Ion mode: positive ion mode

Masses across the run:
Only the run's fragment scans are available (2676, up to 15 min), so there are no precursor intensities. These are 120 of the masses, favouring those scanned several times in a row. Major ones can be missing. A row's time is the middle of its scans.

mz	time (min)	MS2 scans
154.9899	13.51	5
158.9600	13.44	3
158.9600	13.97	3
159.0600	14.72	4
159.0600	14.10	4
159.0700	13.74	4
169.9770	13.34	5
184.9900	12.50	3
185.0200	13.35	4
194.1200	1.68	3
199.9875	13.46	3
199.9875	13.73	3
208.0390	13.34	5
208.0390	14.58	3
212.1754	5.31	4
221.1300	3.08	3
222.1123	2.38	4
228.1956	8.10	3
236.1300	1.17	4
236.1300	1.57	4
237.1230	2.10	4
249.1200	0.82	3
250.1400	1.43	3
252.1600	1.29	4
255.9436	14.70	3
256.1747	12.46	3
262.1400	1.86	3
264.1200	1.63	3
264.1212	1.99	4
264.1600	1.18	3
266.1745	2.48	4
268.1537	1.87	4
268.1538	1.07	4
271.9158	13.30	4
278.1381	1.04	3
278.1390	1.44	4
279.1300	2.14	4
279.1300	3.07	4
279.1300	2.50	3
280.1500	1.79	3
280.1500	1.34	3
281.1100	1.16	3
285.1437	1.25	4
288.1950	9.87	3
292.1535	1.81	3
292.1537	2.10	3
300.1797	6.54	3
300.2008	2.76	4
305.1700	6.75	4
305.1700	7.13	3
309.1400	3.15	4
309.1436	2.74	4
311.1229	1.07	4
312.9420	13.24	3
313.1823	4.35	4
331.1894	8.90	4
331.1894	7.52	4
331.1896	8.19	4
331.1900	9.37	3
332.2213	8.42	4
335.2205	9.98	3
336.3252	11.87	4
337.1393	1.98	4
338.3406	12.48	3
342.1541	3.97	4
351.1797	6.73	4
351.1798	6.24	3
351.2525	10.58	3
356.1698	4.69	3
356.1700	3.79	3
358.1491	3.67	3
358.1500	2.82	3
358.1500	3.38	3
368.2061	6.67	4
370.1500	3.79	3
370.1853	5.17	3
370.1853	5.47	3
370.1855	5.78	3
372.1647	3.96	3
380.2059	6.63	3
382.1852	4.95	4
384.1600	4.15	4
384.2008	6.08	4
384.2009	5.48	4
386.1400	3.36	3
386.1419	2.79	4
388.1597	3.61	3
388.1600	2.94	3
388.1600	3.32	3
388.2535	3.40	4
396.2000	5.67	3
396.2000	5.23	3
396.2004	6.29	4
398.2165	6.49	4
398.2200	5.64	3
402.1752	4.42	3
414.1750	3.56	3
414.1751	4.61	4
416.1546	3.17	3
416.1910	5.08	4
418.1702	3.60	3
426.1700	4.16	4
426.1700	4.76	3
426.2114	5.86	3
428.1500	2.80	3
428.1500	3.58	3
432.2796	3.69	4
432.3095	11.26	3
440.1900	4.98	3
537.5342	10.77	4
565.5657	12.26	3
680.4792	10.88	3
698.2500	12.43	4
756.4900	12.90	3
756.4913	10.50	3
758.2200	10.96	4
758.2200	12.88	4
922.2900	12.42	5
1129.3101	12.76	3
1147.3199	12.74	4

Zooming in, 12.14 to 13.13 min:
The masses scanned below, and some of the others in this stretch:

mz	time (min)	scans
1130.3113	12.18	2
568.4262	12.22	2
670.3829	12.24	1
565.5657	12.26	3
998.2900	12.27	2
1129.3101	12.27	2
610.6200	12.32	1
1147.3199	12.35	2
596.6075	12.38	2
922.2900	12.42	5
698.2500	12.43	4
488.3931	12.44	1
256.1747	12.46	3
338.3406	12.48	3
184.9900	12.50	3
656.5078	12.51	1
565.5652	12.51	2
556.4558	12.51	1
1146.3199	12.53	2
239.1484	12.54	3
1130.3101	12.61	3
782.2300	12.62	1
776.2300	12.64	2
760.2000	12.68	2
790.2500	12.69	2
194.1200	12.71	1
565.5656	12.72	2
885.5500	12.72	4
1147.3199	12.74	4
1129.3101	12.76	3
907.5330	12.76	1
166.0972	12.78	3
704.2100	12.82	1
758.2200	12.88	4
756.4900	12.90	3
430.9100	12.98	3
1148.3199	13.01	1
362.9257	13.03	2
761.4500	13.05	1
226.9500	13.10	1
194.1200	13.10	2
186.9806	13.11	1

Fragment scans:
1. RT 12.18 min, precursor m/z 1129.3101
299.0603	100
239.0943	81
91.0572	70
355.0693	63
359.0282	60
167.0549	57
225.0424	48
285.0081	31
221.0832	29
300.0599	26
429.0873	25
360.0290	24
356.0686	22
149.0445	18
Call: Likely siloxane background ion. Estimated probability 0.95.

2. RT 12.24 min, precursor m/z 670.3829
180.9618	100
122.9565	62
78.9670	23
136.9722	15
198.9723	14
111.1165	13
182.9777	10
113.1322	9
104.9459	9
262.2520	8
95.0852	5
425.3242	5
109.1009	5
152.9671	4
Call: Small ions: 113.1322 C8H17+, 111.1165 C8H15+, 95.0852 C7H11+.

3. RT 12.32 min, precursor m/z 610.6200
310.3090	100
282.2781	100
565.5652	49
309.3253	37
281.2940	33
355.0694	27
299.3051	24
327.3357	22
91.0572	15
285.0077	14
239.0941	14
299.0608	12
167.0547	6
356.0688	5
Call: Likely siloxane background ion. A better scan would help confirm this. Estimated probability 0.93.

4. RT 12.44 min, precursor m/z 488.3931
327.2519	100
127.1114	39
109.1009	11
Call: Tentative composition C27H54NO6+.
Peaks:
  109.1009 = C8H13+
  127.1114 = C8H15O+
  327.2519 = C19H35O4+

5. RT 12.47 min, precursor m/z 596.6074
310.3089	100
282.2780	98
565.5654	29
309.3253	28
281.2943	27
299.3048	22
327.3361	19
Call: Tentative composition C37H78N3O2+. Estimated probability 0.53.
Peaks:
  281.2943 = C18H37N2+
  282.2780 = C18H36NO+
  299.3048 = C18H39N2O+
  309.3253 = C20H41N2+
  310.3089 = C20H40NO+
  327.3361 = C20H43N2O+
  565.5654 = C36H73N2O2+ (CH5N lost)
Candidates for C37H74N2O2 [M+NH4]+, with the chance of each:
  N-[2-(heptadecanoylamino)ethyl]octadecanamide, CCCCCCCCCCCCCCCCCC(=O)NCCNC(=O)CCCCCCCCCCCCCCCC, p=0.50
  something else, p=0.50

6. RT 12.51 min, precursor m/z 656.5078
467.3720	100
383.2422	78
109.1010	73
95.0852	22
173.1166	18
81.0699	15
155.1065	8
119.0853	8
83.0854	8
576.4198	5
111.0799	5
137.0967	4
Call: Tentative composition C37H70NO8+.
Peaks:
  81.0699 = C6H9+
  83.0854 = C6H11+
  95.0852 = C7H11+
  109.1010 = C8H13+
  111.0799 = C7H11O+
  119.0853 = C9H11+
  137.0967 = C9H13O+
  155.1065 = C9H15O2+
  173.1166 = C9H17O3+
  383.2422 = C21H35O6+
  467.3720 = C28H51O5+

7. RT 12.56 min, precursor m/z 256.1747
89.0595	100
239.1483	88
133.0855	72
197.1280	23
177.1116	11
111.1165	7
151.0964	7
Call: Likely pentaethylene glycol, OCCOCCOCCOCCOCCO or a close isomer (C10H22O6, [M+NH4]+). Estimated probability 0.74. Class: Organooxygen compounds.
Peaks:
  89.0595 = C4H9O2+
  111.1165 = C8H15+
  151.0964 = C6H15O4+
  177.1116 = C8H17O4+
  239.1483 = C10H23O6+ (NH3 lost)
Candidates for C10H22O6 [M+NH4]+, with the chance of each:
  pentaethylene glycol, OCCOCCOCCOCCOCCO, p=0.45
  something else, p=0.55

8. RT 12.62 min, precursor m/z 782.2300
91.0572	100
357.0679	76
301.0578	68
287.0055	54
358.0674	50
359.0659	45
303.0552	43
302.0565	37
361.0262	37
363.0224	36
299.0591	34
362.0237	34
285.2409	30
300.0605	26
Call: Unknown.

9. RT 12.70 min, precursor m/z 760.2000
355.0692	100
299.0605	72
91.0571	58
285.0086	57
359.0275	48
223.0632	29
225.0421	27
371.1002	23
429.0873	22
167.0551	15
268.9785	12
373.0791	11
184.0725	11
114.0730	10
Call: Likely siloxane background ion. Estimated probability 0.95.

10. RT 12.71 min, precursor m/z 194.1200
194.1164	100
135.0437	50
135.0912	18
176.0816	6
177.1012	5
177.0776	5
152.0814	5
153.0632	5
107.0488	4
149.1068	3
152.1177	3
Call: Tentative composition C11H16NO2+. Estimated probability 0.75.
Peaks:
  107.0488 = C7H7O+ (C4H9NO lost)
  135.0437 = C8H7O2+ (C3H9N lost)
  194.1164 = C11H16NO2+ precursor

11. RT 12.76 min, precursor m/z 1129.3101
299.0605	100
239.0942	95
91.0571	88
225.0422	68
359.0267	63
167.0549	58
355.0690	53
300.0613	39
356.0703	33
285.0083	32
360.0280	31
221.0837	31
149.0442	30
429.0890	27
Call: Likely siloxane background ion. Estimated probability 0.95.

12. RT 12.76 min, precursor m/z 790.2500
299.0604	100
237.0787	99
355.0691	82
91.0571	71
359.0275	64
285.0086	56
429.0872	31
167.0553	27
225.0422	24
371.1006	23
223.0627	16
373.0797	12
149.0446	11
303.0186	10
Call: Likely siloxane background ion. Estimated probability 0.95.

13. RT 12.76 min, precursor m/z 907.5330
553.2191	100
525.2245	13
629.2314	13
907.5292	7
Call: Tentative composition C55H72N4NaO6+. Estimated probability 0.63.
Peaks:
  553.2191 = C33H30N4NaO3+
  907.5292 = C55H72N4NaO6+ precursor

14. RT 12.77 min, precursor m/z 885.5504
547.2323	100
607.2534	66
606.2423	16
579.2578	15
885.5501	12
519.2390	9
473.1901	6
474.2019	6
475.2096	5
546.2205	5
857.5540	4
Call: Tentatively Pheophytin-b, C=Cc1c(C)c2cc3nc(c4c5[nH]c(cc6nc(cc1[nH]2)C(C=O)=C6CC)c(C)c5C(=O)C4C(=O)OC)C(CCC(=O)OCC=C(C)CCCC(C)CCCC(C)CCCC(C)C)C3C or a related isomer (C55H72N4O6, [M+H]+). Estimated probability 0.66. Class: Tetrapyrroles and derivatives.
Peaks:
  473.1901 = C36H25O+
  474.2019 = C27H28N3O5+
  475.2096 = C29H31O6+
  519.2390 = C32H31N4O3+
  547.2323 = C33H31N4O4+
  579.2578 = C34H35N4O5+
  607.2534 = C35H35N4O6+
  857.5540 = C54H73N4O5+ (CO lost)
  885.5501 = C55H73N4O6+ precursor

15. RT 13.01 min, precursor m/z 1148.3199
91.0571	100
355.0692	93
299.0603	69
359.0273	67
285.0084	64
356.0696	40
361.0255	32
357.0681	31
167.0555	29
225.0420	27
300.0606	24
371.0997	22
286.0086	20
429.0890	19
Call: Likely siloxane background ion. Estimated probability 0.95.

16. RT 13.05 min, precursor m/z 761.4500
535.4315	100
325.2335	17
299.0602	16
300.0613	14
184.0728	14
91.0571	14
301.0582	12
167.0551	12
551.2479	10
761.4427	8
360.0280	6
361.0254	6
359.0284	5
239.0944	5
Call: Tentative composition C37H70NaO12S+. Another ion of the same compound would help confirm this. Estimated probability 0.73.
Peaks:
  91.0571 = C4H11S+
  167.0551 = C5H11O6+
  239.0944 = C9H19O5S+
  299.0602 = C9H15O11+
  301.0582 = C9H17O9S+
  325.2335 = C17H34NaO4+
  551.2479 = C23H44NaO11S+
  761.4427 = C37H70NaO12S+ precursor

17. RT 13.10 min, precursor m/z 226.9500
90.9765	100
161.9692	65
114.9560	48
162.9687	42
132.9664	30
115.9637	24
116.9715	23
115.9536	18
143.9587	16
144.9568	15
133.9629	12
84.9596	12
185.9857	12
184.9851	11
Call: Likely salt cluster ion. Estimated probability 0.80.

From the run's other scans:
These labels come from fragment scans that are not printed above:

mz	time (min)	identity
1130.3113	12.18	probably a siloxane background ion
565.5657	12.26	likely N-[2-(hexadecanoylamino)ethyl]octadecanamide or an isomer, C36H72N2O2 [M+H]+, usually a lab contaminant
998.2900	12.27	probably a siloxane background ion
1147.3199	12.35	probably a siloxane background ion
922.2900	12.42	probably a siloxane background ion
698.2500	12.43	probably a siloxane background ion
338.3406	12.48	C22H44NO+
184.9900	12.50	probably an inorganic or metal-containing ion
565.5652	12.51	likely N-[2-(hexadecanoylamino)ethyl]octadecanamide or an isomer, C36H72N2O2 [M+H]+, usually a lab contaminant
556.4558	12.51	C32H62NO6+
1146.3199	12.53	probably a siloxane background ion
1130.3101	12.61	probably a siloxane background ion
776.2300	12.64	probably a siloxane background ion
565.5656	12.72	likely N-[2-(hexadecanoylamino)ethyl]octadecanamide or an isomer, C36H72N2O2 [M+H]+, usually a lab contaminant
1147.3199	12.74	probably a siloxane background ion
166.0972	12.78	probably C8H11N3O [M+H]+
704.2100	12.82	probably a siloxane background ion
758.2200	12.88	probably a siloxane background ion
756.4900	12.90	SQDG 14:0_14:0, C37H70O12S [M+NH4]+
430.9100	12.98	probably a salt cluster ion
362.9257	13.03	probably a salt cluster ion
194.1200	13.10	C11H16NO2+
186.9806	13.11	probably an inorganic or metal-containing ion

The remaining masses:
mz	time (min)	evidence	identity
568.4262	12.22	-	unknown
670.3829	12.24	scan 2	unknown
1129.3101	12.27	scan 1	probably a siloxane background ion
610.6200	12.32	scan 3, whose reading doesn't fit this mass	unknown
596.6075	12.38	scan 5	tentatively C37H78N3O2+
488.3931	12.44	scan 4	tentatively C27H54NO6+
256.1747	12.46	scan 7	likely pentaethylene glycol or an isomer, C10H22O6 [M+NH4]+, usually a lab contaminant
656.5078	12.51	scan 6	tentatively C37H70NO8+
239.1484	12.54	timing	probably [M+H]+ of the molecule that gives 256.1747 (likely pentaethylene glycol or an isomer), usually a lab contaminant
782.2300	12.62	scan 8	unknown
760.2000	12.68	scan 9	probably a siloxane background ion
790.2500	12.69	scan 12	probably a siloxane background ion
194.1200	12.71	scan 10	tentatively C11H16NO2+
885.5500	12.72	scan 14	tentatively Pheophytin-b or an isomer, C55H72N4O6 [M+H]+
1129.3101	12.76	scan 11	probably a siloxane background ion
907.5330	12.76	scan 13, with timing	probably [M+Na]+ of the molecule that gives 885.5500 (tentatively Pheophytin-b or an isomer)
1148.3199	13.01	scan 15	probably a siloxane background ion
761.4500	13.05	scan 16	tentatively C37H70NaO12S+
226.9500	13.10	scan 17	probably a salt cluster ion

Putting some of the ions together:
- At 12.46 min, 2 masses probably come from one molecule, likely pentaethylene glycol or an isomer (C10H22O6), usually a lab contaminant: 256.1747 [M+NH4]+ and 239.1484 [M+H]+.
- At 12.72 min, 2 masses probably come from one molecule, tentatively Pheophytin-b or an isomer (C55H72N4O6): 885.5500 [M+H]+ and 907.5330 [M+Na]+.